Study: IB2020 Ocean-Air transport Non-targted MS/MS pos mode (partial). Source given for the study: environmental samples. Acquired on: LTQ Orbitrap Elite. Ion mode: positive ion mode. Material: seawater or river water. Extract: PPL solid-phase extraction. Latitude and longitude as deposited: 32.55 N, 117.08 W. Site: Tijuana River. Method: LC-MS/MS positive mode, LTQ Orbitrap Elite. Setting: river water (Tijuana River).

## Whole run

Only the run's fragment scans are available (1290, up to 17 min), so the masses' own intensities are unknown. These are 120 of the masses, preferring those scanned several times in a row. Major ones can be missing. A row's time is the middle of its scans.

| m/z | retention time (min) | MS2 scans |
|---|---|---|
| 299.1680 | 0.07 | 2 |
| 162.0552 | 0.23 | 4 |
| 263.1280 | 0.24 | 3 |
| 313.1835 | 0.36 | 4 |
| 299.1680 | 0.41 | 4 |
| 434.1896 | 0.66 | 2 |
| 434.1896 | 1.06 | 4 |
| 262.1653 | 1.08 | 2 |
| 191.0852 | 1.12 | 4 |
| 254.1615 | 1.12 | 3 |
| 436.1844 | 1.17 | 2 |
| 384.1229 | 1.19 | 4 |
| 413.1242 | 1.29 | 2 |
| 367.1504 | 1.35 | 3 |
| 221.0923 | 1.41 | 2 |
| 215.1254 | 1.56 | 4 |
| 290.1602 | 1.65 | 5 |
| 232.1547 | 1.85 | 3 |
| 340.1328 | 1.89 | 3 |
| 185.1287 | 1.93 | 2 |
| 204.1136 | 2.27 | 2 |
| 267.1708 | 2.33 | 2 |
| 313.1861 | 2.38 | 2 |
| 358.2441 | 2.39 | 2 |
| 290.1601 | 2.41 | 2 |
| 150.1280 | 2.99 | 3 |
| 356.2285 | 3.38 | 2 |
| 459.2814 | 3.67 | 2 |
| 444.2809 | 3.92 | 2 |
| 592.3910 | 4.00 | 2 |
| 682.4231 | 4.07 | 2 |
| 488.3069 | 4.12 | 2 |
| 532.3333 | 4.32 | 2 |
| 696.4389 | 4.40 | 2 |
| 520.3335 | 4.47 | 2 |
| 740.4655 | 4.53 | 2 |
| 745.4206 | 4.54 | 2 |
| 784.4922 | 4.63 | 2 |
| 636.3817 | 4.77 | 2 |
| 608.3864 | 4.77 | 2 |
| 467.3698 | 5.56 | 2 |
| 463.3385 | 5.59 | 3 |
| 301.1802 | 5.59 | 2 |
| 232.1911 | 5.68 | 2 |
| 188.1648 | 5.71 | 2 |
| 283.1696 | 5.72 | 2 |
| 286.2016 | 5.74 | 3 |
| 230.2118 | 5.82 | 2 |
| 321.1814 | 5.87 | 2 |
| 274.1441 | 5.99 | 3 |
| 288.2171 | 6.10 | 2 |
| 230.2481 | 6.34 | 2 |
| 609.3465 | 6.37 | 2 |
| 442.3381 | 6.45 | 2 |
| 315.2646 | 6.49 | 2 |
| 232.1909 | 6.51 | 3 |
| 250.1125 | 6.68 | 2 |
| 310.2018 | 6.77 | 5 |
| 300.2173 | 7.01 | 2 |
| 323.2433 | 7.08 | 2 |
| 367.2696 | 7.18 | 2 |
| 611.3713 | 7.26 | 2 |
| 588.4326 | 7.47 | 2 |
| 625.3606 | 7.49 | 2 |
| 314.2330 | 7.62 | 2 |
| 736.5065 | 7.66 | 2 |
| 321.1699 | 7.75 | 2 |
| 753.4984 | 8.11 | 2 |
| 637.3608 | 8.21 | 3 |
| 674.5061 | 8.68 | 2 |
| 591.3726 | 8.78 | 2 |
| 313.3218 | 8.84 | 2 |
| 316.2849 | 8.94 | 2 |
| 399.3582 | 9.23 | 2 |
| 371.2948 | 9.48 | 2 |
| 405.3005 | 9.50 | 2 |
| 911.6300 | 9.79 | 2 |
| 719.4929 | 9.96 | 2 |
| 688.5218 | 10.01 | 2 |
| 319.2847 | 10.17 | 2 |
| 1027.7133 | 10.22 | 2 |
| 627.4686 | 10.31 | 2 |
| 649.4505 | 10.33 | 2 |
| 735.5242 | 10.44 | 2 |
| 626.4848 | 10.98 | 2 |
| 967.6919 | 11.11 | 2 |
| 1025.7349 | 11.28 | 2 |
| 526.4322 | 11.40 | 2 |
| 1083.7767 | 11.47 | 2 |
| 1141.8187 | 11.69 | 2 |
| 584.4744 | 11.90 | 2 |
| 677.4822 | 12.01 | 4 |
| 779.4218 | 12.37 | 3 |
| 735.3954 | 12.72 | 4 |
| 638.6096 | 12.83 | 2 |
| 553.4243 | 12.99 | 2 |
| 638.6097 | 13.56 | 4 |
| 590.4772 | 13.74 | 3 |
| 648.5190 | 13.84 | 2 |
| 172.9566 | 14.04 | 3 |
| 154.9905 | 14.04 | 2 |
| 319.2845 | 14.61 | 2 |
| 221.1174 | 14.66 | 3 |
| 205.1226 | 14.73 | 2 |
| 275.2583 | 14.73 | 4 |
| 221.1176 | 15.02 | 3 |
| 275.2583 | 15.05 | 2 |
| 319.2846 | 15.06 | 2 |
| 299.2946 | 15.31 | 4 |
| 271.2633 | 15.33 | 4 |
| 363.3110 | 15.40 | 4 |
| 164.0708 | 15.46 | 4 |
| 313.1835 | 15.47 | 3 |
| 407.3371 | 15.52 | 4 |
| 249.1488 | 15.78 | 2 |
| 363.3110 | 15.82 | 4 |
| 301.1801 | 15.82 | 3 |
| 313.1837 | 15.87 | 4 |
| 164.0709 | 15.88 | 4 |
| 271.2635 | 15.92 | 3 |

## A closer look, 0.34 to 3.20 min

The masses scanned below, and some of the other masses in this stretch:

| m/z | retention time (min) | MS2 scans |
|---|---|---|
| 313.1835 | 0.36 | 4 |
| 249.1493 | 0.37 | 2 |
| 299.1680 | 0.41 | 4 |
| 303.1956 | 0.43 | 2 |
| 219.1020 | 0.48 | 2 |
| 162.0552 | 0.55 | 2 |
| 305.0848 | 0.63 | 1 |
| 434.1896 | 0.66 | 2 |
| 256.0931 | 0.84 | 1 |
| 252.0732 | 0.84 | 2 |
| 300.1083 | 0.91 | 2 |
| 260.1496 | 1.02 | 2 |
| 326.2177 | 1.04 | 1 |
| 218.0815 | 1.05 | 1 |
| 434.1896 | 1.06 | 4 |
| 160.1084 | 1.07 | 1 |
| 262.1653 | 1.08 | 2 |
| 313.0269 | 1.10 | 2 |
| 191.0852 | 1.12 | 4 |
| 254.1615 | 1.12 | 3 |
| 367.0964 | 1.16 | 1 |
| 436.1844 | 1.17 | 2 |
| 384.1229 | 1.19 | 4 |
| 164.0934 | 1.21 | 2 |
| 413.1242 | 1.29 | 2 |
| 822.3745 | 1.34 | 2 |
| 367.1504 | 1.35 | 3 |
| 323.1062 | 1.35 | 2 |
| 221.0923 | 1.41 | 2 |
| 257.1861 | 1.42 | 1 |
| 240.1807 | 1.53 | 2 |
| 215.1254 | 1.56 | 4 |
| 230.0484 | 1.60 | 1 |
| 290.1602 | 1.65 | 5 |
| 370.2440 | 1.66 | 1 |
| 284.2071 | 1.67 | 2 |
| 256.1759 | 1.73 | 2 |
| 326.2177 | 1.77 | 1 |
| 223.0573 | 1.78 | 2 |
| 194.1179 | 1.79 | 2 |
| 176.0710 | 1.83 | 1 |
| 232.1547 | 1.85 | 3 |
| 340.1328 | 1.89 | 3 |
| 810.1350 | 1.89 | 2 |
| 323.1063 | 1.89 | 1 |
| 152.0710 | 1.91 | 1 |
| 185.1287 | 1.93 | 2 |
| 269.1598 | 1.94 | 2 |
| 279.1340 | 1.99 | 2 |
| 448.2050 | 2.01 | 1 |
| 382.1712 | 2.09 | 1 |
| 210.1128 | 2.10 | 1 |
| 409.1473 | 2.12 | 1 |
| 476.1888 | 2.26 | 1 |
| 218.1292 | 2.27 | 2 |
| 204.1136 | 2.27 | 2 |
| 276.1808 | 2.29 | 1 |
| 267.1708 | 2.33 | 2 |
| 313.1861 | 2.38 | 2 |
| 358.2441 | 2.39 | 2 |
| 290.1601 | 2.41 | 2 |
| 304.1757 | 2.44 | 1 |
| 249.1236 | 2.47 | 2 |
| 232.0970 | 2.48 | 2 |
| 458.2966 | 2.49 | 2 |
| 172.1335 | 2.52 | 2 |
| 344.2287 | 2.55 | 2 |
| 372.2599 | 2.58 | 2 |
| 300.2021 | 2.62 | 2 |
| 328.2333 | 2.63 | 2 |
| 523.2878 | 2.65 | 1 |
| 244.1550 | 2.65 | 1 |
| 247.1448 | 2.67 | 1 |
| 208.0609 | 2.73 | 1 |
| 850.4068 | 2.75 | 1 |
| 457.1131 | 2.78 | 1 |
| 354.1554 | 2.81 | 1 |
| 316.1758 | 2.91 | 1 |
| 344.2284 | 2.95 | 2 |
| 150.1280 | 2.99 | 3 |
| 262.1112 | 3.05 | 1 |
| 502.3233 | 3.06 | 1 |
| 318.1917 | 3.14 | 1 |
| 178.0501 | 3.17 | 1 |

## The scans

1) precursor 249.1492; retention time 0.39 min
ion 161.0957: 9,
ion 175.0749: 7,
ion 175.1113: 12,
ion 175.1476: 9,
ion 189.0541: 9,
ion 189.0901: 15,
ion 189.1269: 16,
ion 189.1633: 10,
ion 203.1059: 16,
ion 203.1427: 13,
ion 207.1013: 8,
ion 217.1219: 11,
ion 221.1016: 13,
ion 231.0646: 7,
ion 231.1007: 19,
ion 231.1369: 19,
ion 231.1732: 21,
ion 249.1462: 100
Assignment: C15H21O3+; most likely C15H20O3 as [M+H]+. No structure assigned.
Fragment ions: m/z 249.1462 C15H21O3+ precursor; m/z 231.1369 C15H19O2+ (H2O lost); m/z 217.1219 C14H17O2+ (CH4O lost); m/z 207.1013 C12H15O3+ (C3H6 lost); m/z 203.1427 C14H19O+ (CH2O2 lost); m/z 203.1059 C13H15O2+ (C2H6O lost); m/z 189.1269 C13H17O+ (C2H4O2 lost); m/z 189.0901 C12H13O2+ (C3H8O lost); m/z 175.1476 C13H19+ (C2H2O3 lost); m/z 175.1113 C12H15O+ (C3H6O2 lost); m/z 175.0749 C11H11O2+ (C4H10O lost); m/z 161.0957 C11H13O+ (C4H8O2 lost)

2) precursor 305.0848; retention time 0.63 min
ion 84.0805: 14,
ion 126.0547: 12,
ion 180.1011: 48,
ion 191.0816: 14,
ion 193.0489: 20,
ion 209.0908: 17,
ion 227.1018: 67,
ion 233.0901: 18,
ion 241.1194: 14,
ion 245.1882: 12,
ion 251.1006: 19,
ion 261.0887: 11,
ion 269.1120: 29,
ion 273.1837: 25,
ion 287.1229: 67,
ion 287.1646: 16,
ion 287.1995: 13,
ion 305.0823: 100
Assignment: By mass alone: 126.0547 C6H8NO2+, 84.0805 C5H10N+.

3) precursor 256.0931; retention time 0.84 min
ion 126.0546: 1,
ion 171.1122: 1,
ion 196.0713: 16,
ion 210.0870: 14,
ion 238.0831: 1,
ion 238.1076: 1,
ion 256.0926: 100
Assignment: Tentative composition C10H14N3O5+.
Fragment ions: m/z 256.0926 C10H14N3O5+ precursor; m/z 210.0870 C9H12N3O3+ (CH2O2 lost); m/z 196.0713 C8H10N3O3+ (C2H4O2 lost)

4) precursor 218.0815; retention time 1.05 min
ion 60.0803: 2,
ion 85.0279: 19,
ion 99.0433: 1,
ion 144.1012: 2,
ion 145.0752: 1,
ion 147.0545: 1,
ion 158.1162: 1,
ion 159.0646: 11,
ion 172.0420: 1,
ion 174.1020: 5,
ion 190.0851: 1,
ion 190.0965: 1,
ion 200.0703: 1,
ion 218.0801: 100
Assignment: Tentative composition C12H12NO3+.
Fragment ions: m/z 218.0801 C12H12NO3+ precursor; m/z 200.0703 C12H10NO2+ (H2O lost); m/z 99.0433 C5H7O2+; m/z 85.0279 C4H5O2+

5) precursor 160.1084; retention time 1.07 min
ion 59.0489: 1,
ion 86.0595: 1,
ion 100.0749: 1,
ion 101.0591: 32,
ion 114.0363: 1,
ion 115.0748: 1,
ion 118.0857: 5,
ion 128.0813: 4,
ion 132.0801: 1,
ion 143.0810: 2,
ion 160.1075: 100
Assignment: C6H14N3O2+; most likely C6H13N3O2 as [M+H]+. No structure assigned. Class: Carboxylic acids and derivatives.
Ranked candidates for C6H13N3O2 [M+H]+: Guanidinobutyric acid methyl ester, COC(=O)CCCNC(=N)N, p=0.37; delta-guanidinovaleric acid, N=C(N)NCCCCC(=O)O, p=0.07; other, p=0.56
Fragment ions: m/z 160.1075 C6H14N3O2+ precursor; m/z 143.0810 C6H11N2O2+ (NH3 lost); m/z 128.0813 C5H10N3O+ (CH4O lost); m/z 118.0857 C5H12NO2+ (CH2N2 lost); m/z 101.0591 C5H9O2+ (CH5N3 lost)

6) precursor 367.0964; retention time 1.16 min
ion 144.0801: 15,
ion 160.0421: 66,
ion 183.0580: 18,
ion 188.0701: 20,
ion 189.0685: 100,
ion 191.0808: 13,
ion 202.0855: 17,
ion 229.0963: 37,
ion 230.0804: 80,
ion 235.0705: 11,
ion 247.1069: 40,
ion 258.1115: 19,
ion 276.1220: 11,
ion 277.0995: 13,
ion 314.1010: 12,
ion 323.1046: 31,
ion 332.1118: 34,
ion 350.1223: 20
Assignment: C16H19N2O6S+; most likely C16H18N2O6S as [M+H]+. No structure assigned.
Fragment ions: m/z 323.1046 C15H19N2O4S+ (CO2 lost); m/z 277.0995 C14H17N2O2S+ (C2H2O4 lost); m/z 276.1220 C15H18NO4+ (CHNO2S lost); m/z 258.1115 C15H16NO3+; m/z 247.1069 C13H15N2O3+; m/z 235.0705 C11H11N2O4+; m/z 230.0804 C13H12NO3+; m/z 229.0963 C13H13N2O2+; m/z 202.0855 C12H12NO2+; m/z 191.0808 C10H11N2O2+; m/z 188.0701 C11H10NO2+; m/z 183.0580 C8H11N2OS+; m/z 160.0421 C6H10NO2S+; m/z 144.0801 C10H10N+

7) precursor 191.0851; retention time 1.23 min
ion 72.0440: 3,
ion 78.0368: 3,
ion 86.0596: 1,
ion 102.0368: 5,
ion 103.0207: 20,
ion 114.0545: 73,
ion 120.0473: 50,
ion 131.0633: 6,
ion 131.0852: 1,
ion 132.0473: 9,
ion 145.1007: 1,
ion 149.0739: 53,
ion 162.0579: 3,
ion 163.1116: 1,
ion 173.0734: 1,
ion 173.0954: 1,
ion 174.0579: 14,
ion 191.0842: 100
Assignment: C7H15N2O2S+; most likely C7H14N2O2S as [M+H]+. No structure assigned.
Ranked candidates for C7H14N2O2S [M+H]+: S-[2-(3-aminopropanoylamino)ethyl] ethanethioate, CC(=O)SCCNC(=O)CCN, p=0.38; CC(=O)NCCC(=O)SCCN (in silico), p=0.04; other, p=0.58
Fragment ions: m/z 191.0842 C7H15N2O2S+ precursor; m/z 174.0579 C7H12NO2S+ (NH3 lost); m/z 149.0739 C5H13N2OS+ (C2H2O lost); m/z 132.0473 C5H10NOS+ (C2H5NO lost); m/z 131.0633 C5H11N2S+ (C2H4O2 lost); m/z 120.0473 C4H10NOS+ (C3H5NO lost); m/z 114.0545 C5H8NO2+ (C2H7NS lost); m/z 103.0207 C4H7OS+ (C3H8N2O lost); m/z 102.0368 C4H8NS+ (C3H7NO2 lost); m/z 78.0368 C2H8NS+

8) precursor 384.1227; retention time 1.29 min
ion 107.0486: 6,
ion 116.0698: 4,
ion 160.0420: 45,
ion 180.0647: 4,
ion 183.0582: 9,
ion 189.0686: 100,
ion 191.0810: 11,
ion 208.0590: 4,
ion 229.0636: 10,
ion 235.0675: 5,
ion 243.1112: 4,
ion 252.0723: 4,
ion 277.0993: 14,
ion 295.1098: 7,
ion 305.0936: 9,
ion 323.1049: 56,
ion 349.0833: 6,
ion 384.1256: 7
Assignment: [M+H]+ of C16H21N3O6S; a weak lead is amoxicilloic acid, CC1(C)SC(C(NC(=O)C(N)c2ccc(O)cc2)C(=O)O)NC1C(=O)O or something close to it. Class: Carboxylic acids and derivatives.
Fragment ions: m/z 349.0833 C16H17N2O5S+ (H2O + NH3 lost); m/z 323.1049 C15H19N2O4S+ (CH3NO2 lost); m/z 305.0936 C15H17N2O3S+ (CH5NO3 lost); m/z 295.1098 C14H19N2O3S+ (C2H3NO3 lost); m/z 277.0993 C14H17N2O2S+; m/z 229.0636 C9H13N2O3S+; m/z 208.0590 C10H10NO4+; m/z 191.0810 C10H11N2O2+; m/z 183.0582 C8H11N2OS+; m/z 160.0420 C6H10NO2S+; m/z 107.0486 C7H7O+

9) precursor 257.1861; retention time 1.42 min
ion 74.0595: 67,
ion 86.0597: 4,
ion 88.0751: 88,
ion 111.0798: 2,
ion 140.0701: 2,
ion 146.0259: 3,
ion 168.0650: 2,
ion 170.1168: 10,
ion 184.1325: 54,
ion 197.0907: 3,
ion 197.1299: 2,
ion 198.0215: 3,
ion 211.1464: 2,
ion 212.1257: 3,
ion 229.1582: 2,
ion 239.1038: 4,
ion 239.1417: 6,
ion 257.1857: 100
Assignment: C13H25N2O3+; most likely C13H24N2O3 as [M+H]+. No structure assigned.
Fragment ions: m/z 257.1857 C13H25N2O3+ precursor; m/z 184.1325 C10H18NO2+ (C3H7NO lost); m/z 170.1168 C9H16NO2+ (C4H9NO lost); m/z 88.0751 C4H10NO+; m/z 86.0597 C4H8NO+; m/z 74.0595 C3H8NO+

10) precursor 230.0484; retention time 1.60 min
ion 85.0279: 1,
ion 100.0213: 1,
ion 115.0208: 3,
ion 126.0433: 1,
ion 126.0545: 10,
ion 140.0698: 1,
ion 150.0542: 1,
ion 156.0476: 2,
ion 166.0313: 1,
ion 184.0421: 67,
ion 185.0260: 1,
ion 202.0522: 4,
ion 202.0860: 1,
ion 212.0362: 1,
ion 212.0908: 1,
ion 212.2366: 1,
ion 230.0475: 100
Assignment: Ion formula C9H12NO4S+; adduct and structure open.
Fragment ions: m/z 230.0475 C9H12NO4S+ precursor; m/z 202.0522 C8H12NO3S+ (CO lost); m/z 184.0421 C8H10NO2S+ (CH2O2 lost); m/z 126.0545 C6H8NO2+; m/z 115.0208 C5H7OS+

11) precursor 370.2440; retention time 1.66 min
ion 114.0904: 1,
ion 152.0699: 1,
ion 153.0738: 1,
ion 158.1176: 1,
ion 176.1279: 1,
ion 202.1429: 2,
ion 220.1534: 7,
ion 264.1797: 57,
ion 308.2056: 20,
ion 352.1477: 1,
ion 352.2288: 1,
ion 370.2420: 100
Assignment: [M+H]+ of C16H35NO8, probably OCCOCCOCCN(CCOCCO)CCOCCOCCO.
Ranked candidates for C16H35NO8 [M+H]+: OCCOCCOCCN(CCOCCO)CCOCCOCCO, p=0.72; other, p=0.28
Fragment ions: m/z 370.2420 C16H36NO8+ precursor; m/z 308.2056 C14H30NO6+ (C2H6O2 lost); m/z 264.1797 C12H26NO5+ from *CCN(CCOCCO)CCOCCOCCO; m/z 220.1534 C10H22NO4+

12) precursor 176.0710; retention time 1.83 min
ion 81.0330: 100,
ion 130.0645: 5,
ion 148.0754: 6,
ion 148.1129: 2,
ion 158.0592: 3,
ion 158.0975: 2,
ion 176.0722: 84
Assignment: Ion formula C10H10NO2+; adduct and structure open.
Fragment ions: m/z 148.0754 C9H10NO+ (CO lost); m/z 130.0645 C9H8N+ (CH2O2 lost); m/z 81.0330 C5H5O+ (C5H5NO lost)

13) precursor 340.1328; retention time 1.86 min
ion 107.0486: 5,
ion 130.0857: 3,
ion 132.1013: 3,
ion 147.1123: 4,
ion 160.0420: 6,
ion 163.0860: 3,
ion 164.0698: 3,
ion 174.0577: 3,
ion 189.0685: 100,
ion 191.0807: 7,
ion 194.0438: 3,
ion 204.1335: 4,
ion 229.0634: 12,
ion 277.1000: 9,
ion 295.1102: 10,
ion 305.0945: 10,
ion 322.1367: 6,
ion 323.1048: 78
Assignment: [M+H]+ of C15H21N3O4S, probably CC1(C)SC(CNC(=O)C(N)c2ccc(O)cc2)NC1C(=O)O.
Ranked candidates for C15H21N3O4S [M+H]+: CC1(C)SC(CNC(=O)C(N)c2ccc(O)cc2)NC1C(=O)O, p=0.72; other, p=0.28
Fragment ions: m/z 323.1048 C15H19N2O4S+ (NH3 lost); m/z 305.0945 C15H17N2O3S+ (H2O + NH3 lost); m/z 295.1102 C14H19N2O3S+ (CH3NO lost); m/z 277.1000 C14H17N2O2S+ (CH5NO2 lost); m/z 229.0634 C9H13N2O3S+; m/z 191.0807 C10H11N2O2+; m/z 189.0685 C7H13N2O2S+ from *NCC1NC(C(=O)O)C(C)(C)S1; m/z 160.0420 C6H10NO2S+ from *C1NC(C(=O)O)C(C)(C)S1; m/z 147.1123 C6H15N2O2+; m/z 107.0486 C7H7O+

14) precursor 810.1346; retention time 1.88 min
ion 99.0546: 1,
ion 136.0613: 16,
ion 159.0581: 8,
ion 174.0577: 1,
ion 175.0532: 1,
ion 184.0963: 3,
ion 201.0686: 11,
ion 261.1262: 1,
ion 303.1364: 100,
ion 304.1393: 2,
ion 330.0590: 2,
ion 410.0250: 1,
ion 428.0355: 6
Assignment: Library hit: Acetyl-CoA; C23H38N7O17P3S; [M+H]+; CC(=O)SCCN=C(O)CCN=C(O)C(O)C(C)(C)COP(=O)(O)OP(=O)(O)OCC1OC(n2cnc3c(N)ncnc32)C(O)C1OP(=O)(O)O.
Fragment ions: m/z 159.0581 C6H11N2OS+; m/z 136.0613 C5H6N5+ protonated adenine

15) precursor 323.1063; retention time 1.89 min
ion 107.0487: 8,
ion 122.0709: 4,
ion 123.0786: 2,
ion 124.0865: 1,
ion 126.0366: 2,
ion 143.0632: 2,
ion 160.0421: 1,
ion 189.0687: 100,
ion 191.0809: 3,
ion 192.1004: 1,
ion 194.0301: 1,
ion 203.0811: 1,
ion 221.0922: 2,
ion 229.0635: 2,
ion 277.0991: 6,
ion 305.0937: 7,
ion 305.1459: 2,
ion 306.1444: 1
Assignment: Appears at about the same time as scan 13, and the two masses fit one molecule, C15H21N3O4S, as [M+H]+ there and [M+H-NH3]+ here. The ion is then C15H19N2O4S+.
Fragment ions: m/z 305.0937 C15H17N2O3S+ (H2O lost); m/z 277.0991 C14H17N2O2S+ (CH2O2 lost); m/z 189.0687 C7H13N2O2S+; m/z 107.0487 C7H7O+

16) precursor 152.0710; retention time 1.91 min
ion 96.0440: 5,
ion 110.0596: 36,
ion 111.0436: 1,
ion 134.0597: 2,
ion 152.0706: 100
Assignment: C8H10NO2+; most likely C8H9NO2 as [M+H]+. No structure assigned.
Ranked candidates for C8H9NO2 [M+H]+: Acetaminophen, CC(=O)Nc1ccc(O)cc1, p=0.48; 3-Acetamidophenol, CC(=O)Nc1cccc(O)c1, p=0.12; N-[(E)-2-(furan-3-yl)ethenyl]acetamide, CC(=O)NC=Cc1ccoc1, p=0.05; other, p=0.35
Fragment ions: m/z 152.0706 C8H10NO2+ precursor; m/z 134.0597 C8H8NO+ (H2O lost); m/z 110.0596 C6H8NO+ (C2H2O lost); m/z 96.0440 C5H6NO+ (C3H4O lost)

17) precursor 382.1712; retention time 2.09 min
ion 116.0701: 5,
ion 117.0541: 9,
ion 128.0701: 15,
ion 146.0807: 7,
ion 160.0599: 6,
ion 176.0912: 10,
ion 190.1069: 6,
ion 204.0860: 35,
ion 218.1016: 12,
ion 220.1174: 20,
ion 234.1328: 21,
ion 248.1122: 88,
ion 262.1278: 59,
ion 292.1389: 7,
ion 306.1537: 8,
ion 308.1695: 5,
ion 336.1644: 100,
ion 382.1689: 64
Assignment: Ion formula C15H28NO10+; adduct and structure open.
Fragment ions: m/z 382.1689 C15H28NO10+ precursor; m/z 336.1644 C14H26NO8+ (CH2O2 lost); m/z 308.1695 C13H26NO7+ (C2H2O3 lost); m/z 306.1537 C13H24NO7+ (C2H4O3 lost); m/z 292.1389 C12H22NO7+ (C3H6O3 lost); m/z 262.1278 C11H20NO6+; m/z 248.1122 C10H18NO6+; m/z 234.1328 C10H20NO5+; m/z 220.1174 C9H18NO5+; m/z 218.1016 C9H16NO5+; m/z 204.0860 C8H14NO5+; m/z 190.1069 C8H16NO4+; m/z 176.0912 C7H14NO4+; m/z 160.0599 C6H10NO4+; m/z 146.0807 C6H12NO3+; m/z 128.0701 C6H10NO2+; m/z 117.0541 C5H9O3+; m/z 116.0701 C5H10NO2+

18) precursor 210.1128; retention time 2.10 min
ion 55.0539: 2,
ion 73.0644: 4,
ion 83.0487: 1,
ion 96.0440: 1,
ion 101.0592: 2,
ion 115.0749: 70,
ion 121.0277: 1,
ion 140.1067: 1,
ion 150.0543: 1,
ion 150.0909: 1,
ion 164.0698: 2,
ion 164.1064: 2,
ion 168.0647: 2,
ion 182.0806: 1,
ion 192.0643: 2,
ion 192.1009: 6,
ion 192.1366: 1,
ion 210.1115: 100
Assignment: Ion formula C11H16NO3+; adduct and structure open.
Fragment ions: m/z 210.1115 C11H16NO3+ precursor; m/z 192.1009 C11H14NO2+ (H2O lost); m/z 115.0749 C6H11O2+ (C5H5NO lost); m/z 73.0644 C4H9O+

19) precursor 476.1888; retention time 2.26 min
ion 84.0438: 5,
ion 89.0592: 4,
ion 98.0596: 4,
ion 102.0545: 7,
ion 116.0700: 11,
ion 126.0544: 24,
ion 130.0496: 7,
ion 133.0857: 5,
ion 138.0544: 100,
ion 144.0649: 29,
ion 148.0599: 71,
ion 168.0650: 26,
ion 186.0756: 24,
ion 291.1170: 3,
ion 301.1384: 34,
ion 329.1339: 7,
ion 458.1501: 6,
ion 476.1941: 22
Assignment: C19H29N3O11, seen as [M+H]+. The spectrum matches (anNAM)-Ae, CC(=O)NC1C2OCC(O2)C(O)C1OC(C)C(=O)NC(C)C(=O)NC(CCC(=O)O)C(=O)O (MSI level 2).
Fragment ions: m/z 329.1339 C14H21N2O7+ from *C(=O)C(C)NC(=O)C(C)OC1C(O)C2COC(O2)C1NC(C)=O; m/z 301.1384 C13H21N2O6+ from *C(C)NC(=O)C(C)OC1C(O)C2COC(O2)C1NC(C)=O; m/z 186.0756 C8H12NO4+ from *C1C(O)C2COC(O2)C1NC(C)=O; m/z 168.0650 C8H10NO3+; m/z 148.0599 C5H10NO4+ from *NC(CCC(=O)O)C(=O)O; m/z 144.0649 C6H10NO3+; m/z 138.0544 C7H8NO2+; m/z 130.0496 C5H8NO3+; m/z 126.0544 C6H8NO2+; m/z 116.0700 C5H10NO2+; m/z 102.0545 C4H8NO2+; m/z 98.0596 C5H8NO+

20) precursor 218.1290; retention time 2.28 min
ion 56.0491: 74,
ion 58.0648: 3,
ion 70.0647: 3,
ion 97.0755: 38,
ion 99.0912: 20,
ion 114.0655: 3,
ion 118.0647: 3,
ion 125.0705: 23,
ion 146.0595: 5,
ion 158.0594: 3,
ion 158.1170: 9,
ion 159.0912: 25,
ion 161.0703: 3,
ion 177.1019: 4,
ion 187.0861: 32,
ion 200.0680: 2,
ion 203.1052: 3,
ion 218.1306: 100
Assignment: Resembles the [M+H]+ spectrum of Isopyrin (Cc1c(NC(C)C)c(=O)n(-c2ccccc2)n1C, m/z 246.1601); the precursor differs by -C2H4. That gives C12H15N3O ([M+H]+). Treat the relationship as a lead only.
Fragment ions: m/z 187.0861 C11H11N2O+ (CH5N lost); m/z 177.1019 C10H13N2O+ (C2H3N lost); m/z 161.0703 C9H9N2O+ (C3H7N lost); m/z 159.0912 C10H11N2+ (C2H5NO lost); m/z 146.0595 C9H8NO+ (C3H8N2 lost); m/z 125.0705 C6H9N2O+ (C6H7N lost); m/z 118.0647 C8H8N+; m/z 99.0912 C5H11N2+; m/z 97.0755 C5H9N2+; m/z 70.0647 C4H8N+; m/z 58.0648 C3H8N+; m/z 56.0491 C3H6N+

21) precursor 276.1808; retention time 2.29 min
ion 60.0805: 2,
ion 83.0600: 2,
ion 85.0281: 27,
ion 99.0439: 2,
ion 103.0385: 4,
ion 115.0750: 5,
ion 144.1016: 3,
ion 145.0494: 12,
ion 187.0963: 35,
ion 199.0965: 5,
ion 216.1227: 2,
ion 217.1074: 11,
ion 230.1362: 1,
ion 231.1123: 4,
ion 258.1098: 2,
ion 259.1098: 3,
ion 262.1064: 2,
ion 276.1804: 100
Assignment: Lipid: CAR 6:0;O (C13H25NO5, [M+H]+).
Fragment ions: m/z 276.1804 C13H26NO5+ precursor; m/z 216.1227 C10H18NO4+ (C3H8O lost); m/z 199.0965 C10H15O4+; m/z 187.0963 C9H15O4+ (C4H11NO lost); m/z 145.0494 C6H9O4+; m/z 144.1016 C7H14NO2+; m/z 115.0750 C6H11O2+; m/z 103.0385 C4H7O3+; m/z 99.0439 C5H7O2+; m/z 85.0281 C4H5O2+; m/z 60.0805 C3H10N+

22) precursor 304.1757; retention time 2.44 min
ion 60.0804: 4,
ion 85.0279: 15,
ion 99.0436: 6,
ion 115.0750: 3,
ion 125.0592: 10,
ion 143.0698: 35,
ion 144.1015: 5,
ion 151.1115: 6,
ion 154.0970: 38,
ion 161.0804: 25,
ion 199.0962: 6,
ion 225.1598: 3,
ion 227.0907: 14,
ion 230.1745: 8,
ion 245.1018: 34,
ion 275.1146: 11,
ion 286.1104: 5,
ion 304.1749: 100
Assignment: Ion formula C14H26NO6+; adduct and structure open.
Fragment ions: m/z 304.1749 C14H26NO6+ precursor; m/z 245.1018 C11H17O6+ (C3H9N lost); m/z 230.1745 C12H24NO3+ (C2H2O3 lost); m/z 227.0907 C11H15O5+; m/z 199.0962 C10H15O4+; m/z 161.0804 C7H13O4+; m/z 151.1115 C10H15O+; m/z 144.1015 C7H14NO2+; m/z 143.0698 C7H11O3+; m/z 125.0592 C7H9O2+; m/z 115.0750 C6H11O2+; m/z 99.0436 C5H7O2+; m/z 85.0279 C4H5O2+; m/z 60.0804 C3H10N+

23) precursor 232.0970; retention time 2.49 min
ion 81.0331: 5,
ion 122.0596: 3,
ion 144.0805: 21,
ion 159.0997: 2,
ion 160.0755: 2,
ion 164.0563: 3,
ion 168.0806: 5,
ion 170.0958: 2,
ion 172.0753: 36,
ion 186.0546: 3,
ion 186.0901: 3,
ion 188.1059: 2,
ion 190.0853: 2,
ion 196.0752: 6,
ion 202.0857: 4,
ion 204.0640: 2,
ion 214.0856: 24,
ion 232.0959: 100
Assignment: C13H14NO3+; most likely C13H13NO3 as [M+H]+. No structure assigned.
Ranked candidates for C13H13NO3 [M+H]+: 2-(1,3,4,9-tetrahydropyrano[3,4-b]indol-1-yl)acetic acid, O=C(O)CC1OCCc2c1[nH]c1ccccc21, p=0.41; 1,3,4,9-tetrahydropyrano[3,4-b]indol-1-yl acetate, CC(=O)OC1OCCc2c1[nH]c1ccccc21, p=0.12; 5-(1H-indol-3-yl)-2-oxopentanoic acid, O=C(O)C(=O)CCCc1c[nH]c2ccccc12, p=0.04; other, p=0.43
Fragment ions: m/z 232.0959 C13H14NO3+ precursor; m/z 214.0856 C13H12NO2+ (H2O lost); m/z 204.0640 C11H10NO3+ (C2H4 lost); m/z 202.0857 C12H12NO2+ (CH2O lost); m/z 196.0752 C13H10NO+ (2 H2O lost); m/z 190.0853 C11H12NO2+ (C2H2O lost); m/z 188.1059 C12H14NO+ (CO2 lost); m/z 186.0901 C12H12NO+ (CH2O2 lost); m/z 186.0546 C11H8NO2+ (C2H6O lost); m/z 172.0753 C11H10NO+ (C2H4O2 lost); m/z 170.0958 C12H12N+ (CH2O3 lost); m/z 168.0806 C12H10N+ (CH2O2 + H2O lost); m/z 160.0755 C10H10NO+ (C3H4O2 lost); m/z 144.0805 C10H10N+ (C3H4O3 lost); m/z 122.0596 C7H8NO+; m/z 81.0331 C5H5O+

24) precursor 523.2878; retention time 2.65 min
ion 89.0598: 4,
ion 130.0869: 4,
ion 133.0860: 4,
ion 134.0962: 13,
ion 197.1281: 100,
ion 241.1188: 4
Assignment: By mass alone: 134.0962 C9H12N+. Candidate ion formulas, none certain: C23H43N2O11+, score 0.16.

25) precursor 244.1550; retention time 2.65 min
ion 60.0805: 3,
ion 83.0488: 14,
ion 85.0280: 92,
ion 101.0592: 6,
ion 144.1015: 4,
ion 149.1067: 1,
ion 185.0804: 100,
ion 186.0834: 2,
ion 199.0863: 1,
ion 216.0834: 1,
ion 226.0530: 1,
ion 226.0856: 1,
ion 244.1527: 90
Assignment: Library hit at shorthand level: CAR 5:1 | C12H22NO4 | [M]+.
Fragment ions: m/z 244.1527 C12H22NO4+ precursor; m/z 185.0804 C9H13O4+ (C3H9N lost); m/z 144.1015 C7H14NO2+; m/z 101.0592 C5H9O2+; m/z 85.0280 C4H5O2+; m/z 83.0488 C5H7O+; m/z 60.0805 C3H10N+

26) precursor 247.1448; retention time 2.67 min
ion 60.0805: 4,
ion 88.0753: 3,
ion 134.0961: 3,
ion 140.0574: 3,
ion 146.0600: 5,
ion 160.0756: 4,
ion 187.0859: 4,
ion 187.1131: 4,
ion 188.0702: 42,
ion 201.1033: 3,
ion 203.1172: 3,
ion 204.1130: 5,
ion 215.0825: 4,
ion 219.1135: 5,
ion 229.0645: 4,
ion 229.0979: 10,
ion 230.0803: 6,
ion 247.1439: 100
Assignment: Ion formula C14H19N2O2+; adduct and structure open.
Fragment ions: m/z 247.1439 C14H19N2O2+ precursor; m/z 204.1130 C13H16O2+•; m/z 203.1172 C12H15N2O+ (C2H4O lost); m/z 188.0702 C11H10NO2+ (C3H9N lost); m/z 187.0859 C11H11N2O+ (C3H8O lost); m/z 160.0756 C10H10NO+ (C4H9NO lost); m/z 146.0600 C9H8NO+; m/z 134.0961 C9H12N+; m/z 88.0753 C4H10NO+; m/z 60.0805 C3H10N+

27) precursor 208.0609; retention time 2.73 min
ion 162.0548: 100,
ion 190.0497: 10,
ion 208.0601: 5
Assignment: C10H10NO4+; most likely C10H9NO4 as [M+H]+. No structure assigned.
Ranked candidates for C10H9NO4 [M+H]+: 2-(6-hydroxy-2-oxo-1,3-dihydroindol-3-yl)acetic acid, O=C(O)CC1C(=O)Nc2cc(O)ccc21, p=0.10; 2-(5-hydroxy-2-oxo-1,3-dihydroindol-3-yl)acetic acid, O=C(O)CC1C(=O)Nc2ccc(O)cc21 (in silico), p=0.04; other, p=0.86
Fragment ions: m/z 208.0601 C10H10NO4+ precursor; m/z 190.0497 C10H8NO3+ (H2O lost); m/z 162.0548 C9H8NO2+ (CH2O2 lost)

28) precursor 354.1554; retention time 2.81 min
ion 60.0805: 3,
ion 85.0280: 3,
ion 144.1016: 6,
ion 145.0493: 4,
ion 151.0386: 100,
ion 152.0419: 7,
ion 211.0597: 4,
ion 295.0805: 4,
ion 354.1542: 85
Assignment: Ion formula C17H24NO7+; adduct and structure open.
Fragment ions: m/z 354.1542 C17H24NO7+ precursor; m/z 151.0386 C8H7O3+; m/z 145.0493 C6H9O4+; m/z 144.1016 C7H14NO2+

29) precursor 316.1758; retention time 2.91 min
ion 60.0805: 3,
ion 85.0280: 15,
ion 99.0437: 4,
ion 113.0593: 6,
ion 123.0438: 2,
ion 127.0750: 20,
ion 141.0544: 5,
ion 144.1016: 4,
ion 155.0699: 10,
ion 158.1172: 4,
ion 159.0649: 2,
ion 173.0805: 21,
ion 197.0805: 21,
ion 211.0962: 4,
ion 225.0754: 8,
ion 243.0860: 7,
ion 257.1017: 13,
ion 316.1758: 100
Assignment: Lipid: CAR 8:2;O2 (C15H25NO6, [M+H]+). Only the carbons, unsaturation and extra oxygens of the chain are known.
Fragment ions: m/z 316.1758 C15H26NO6+ precursor; m/z 257.1017 C12H17O6+ (C3H9N lost); m/z 243.0860 C11H15O6+ (C4H11N lost); m/z 211.0962 C11H15O4+; m/z 197.0805 C10H13O4+; m/z 173.0805 C8H13O4+; m/z 159.0649 C7H11O4+; m/z 158.1172 C8H16NO2+; m/z 155.0699 C8H11O3+; m/z 144.1016 C7H14NO2+; m/z 141.0544 C7H9O3+; m/z 127.0750 C7H11O2+; m/z 123.0438 C7H7O2+; m/z 113.0593 C6H9O2+; m/z 99.0437 C5H7O2+; m/z 85.0280 C4H5O2+; m/z 60.0805 C3H10N+

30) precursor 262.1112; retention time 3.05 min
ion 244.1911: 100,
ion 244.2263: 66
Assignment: Ion formula C11H20NO4S+; adduct and structure open. A better scan would help confirm this.

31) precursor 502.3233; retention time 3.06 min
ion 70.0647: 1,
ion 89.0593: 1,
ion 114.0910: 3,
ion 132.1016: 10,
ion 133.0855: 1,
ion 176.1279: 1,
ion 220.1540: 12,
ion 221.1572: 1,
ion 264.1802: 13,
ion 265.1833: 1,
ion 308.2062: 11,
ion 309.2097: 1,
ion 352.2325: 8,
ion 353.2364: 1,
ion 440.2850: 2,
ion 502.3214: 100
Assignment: Tentative composition C22H48NO11+.
Ranked candidates for C22H47NO11 [M+H]+: OCCOCCOCCOCCNCCOCCOCCOCCOCCOCCOCCO, p=0.09; OCCOCCOCCOCCOCCNCCOCCOCCOCCOCCOCCO, p=0.07; OCCOCCOCCOCCOCCN(CCO)CCOCCOCCOCCOCCO (in silico), p=0.03; OCCOCCOCCOCCN(CCOCCOCCO)CCOCCOCCOCCO (in silico), p=0.03; other, p=0.78
Fragment ions: m/z 502.3214 C22H48NO11+ precursor; m/z 440.2850 C20H42NO9+ (C2H6O2 lost); m/z 352.2325 C16H34NO7+; m/z 308.2062 C14H30NO6+; m/z 264.1802 C12H26NO5+; m/z 220.1540 C10H22NO4+; m/z 176.1279 C8H18NO3+; m/z 133.0855 C6H13O3+; m/z 132.1016 C6H14NO2+; m/z 114.0910 C6H12NO+; m/z 89.0593 C4H9O2+; m/z 70.0647 C4H8N+

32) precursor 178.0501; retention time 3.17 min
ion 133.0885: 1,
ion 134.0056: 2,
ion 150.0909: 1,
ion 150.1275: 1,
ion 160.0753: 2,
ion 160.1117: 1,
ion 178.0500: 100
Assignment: No annotation.

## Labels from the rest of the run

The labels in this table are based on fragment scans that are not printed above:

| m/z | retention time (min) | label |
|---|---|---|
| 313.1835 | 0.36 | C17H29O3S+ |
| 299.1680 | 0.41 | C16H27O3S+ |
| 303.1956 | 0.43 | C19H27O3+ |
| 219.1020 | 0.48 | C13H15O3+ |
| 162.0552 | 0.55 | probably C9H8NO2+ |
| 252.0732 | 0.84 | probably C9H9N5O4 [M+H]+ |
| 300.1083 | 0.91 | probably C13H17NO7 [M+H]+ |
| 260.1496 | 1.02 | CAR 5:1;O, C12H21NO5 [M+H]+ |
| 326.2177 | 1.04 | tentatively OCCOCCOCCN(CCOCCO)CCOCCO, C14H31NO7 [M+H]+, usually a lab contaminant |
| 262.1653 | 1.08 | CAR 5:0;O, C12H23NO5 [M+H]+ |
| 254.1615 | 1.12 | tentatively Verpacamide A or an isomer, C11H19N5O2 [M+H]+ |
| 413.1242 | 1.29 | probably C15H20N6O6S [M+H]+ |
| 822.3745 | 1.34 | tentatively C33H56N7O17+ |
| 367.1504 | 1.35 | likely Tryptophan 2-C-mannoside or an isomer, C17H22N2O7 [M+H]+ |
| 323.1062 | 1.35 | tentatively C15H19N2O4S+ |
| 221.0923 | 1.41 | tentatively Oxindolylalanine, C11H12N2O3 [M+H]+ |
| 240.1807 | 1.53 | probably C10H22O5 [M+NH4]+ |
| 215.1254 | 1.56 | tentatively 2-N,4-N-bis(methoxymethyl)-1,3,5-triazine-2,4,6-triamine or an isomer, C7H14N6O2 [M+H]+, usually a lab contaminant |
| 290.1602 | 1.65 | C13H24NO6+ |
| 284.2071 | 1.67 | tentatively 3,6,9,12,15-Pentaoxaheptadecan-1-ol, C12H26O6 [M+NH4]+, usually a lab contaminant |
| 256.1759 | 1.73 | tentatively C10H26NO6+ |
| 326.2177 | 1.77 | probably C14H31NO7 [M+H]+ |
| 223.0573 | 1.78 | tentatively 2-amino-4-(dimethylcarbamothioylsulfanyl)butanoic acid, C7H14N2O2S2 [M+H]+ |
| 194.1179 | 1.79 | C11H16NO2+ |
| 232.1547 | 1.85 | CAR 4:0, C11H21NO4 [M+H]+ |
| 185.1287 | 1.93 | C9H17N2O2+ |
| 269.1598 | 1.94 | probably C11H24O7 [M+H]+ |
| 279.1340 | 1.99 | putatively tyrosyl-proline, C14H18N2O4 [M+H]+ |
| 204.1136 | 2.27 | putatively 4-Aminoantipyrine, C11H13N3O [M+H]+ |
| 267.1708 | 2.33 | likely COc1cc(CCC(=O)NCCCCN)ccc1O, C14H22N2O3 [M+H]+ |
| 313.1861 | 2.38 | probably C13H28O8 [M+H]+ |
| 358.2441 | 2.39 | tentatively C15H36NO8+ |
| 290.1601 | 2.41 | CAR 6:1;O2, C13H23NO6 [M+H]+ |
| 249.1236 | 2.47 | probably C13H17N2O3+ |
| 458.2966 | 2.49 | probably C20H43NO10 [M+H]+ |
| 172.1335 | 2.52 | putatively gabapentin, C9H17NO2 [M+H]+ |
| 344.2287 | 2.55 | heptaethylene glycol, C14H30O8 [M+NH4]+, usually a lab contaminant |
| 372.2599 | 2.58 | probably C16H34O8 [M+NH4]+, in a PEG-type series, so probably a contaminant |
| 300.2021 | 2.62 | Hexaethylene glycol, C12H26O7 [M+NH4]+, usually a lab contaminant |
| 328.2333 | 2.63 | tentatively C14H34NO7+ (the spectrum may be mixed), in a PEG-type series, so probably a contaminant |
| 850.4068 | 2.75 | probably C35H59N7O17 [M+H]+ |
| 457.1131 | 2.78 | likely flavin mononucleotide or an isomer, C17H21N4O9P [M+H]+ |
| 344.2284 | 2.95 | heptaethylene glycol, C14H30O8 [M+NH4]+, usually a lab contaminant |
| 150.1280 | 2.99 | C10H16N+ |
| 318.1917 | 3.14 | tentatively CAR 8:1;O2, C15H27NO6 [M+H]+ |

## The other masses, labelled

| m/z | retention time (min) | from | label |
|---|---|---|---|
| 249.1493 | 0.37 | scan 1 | probably C15H20O3 [M+H]+ |
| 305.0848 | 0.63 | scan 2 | unknown |
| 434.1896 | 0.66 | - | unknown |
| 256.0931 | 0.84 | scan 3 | tentatively C10H14N3O5+ |
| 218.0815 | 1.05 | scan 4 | tentatively C12H12NO3+ |
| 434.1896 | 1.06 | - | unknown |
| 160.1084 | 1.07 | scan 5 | probably C6H13N3O2 [M+H]+ |
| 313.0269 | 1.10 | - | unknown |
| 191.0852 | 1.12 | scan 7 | probably C7H14N2O2S [M+H]+ |
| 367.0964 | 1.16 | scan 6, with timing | probably [M+H-NH3]+ of the molecule that gives 384.1229 (tentatively amoxicilloic acid or an isomer) |
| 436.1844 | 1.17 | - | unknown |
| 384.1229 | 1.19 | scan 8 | tentatively amoxicilloic acid or an isomer, C16H21N3O6S [M+H]+ |
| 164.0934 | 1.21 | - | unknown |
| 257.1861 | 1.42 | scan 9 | probably C13H24N2O3 [M+H]+ |
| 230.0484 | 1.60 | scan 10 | C9H12NO4S+ |
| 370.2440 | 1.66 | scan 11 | likely OCCOCCOCCN(CCOCCO)CCOCCOCCO, C16H35NO8 [M+H]+, usually a lab contaminant |
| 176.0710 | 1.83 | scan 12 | C10H10NO2+ |
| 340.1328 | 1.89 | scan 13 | likely CC1(C)SC(CNC(=O)C(N)c2ccc(O)cc2)NC1C(=O)O, C15H21N3O4S [M+H]+ |
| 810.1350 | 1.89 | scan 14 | putatively Acetyl-CoA, C23H38N7O17P3S [M+H]+ |
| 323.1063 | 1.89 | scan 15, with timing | probably [M+H-NH3]+ of the molecule that gives 340.1328 (likely CC1(C)SC(CNC(=O)C(N)c2ccc(O)cc2)NC1C(=O)O) |
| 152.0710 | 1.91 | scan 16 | probably C8H9NO2 [M+H]+ |
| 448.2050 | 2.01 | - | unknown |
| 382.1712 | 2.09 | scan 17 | C15H28NO10+ |
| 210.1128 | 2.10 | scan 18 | C11H16NO3+ |
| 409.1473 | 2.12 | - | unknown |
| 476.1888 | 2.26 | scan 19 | putatively (anNAM)-Ae, C19H29N3O11 [M+H]+ |
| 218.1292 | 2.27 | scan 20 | probably C12H15N3O [M+H]+ |
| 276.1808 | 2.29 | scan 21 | CAR 6:0;O, C13H25NO5 [M+H]+ |
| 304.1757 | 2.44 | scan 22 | C14H26NO6+ |
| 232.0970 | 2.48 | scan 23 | probably C13H13NO3 [M+H]+ |
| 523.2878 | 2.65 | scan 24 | unknown |
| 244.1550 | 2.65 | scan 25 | putatively CAR 5:1, C12H22NO4 [M]+ |
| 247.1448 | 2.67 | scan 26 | C14H19N2O2+ |
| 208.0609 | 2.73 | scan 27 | probably C10H9NO4 [M+H]+ |
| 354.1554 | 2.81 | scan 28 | C17H24NO7+ |
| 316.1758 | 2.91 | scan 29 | CAR 8:2;O2, C15H25NO6 [M+H]+ |
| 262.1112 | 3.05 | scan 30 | probably C11H20NO4S+ |
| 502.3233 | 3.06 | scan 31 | tentatively C22H48NO11+ |
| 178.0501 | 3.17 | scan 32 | unknown |

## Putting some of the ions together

- At 1.19 min, 2 masses probably come from one molecule, tentatively amoxicilloic acid or an isomer (C16H21N3O6S): 384.1229 [M+H]+ and 367.0964 [M+H-NH3]+.
- At 1.89 min, 2 masses probably come from one molecule, likely CC1(C)SC(CNC(=O)C(N)c2ccc(O)cc2)NC1C(=O)O (C15H21N3O4S): 340.1328 [M+H]+ and 323.1063 [M+H-NH3]+.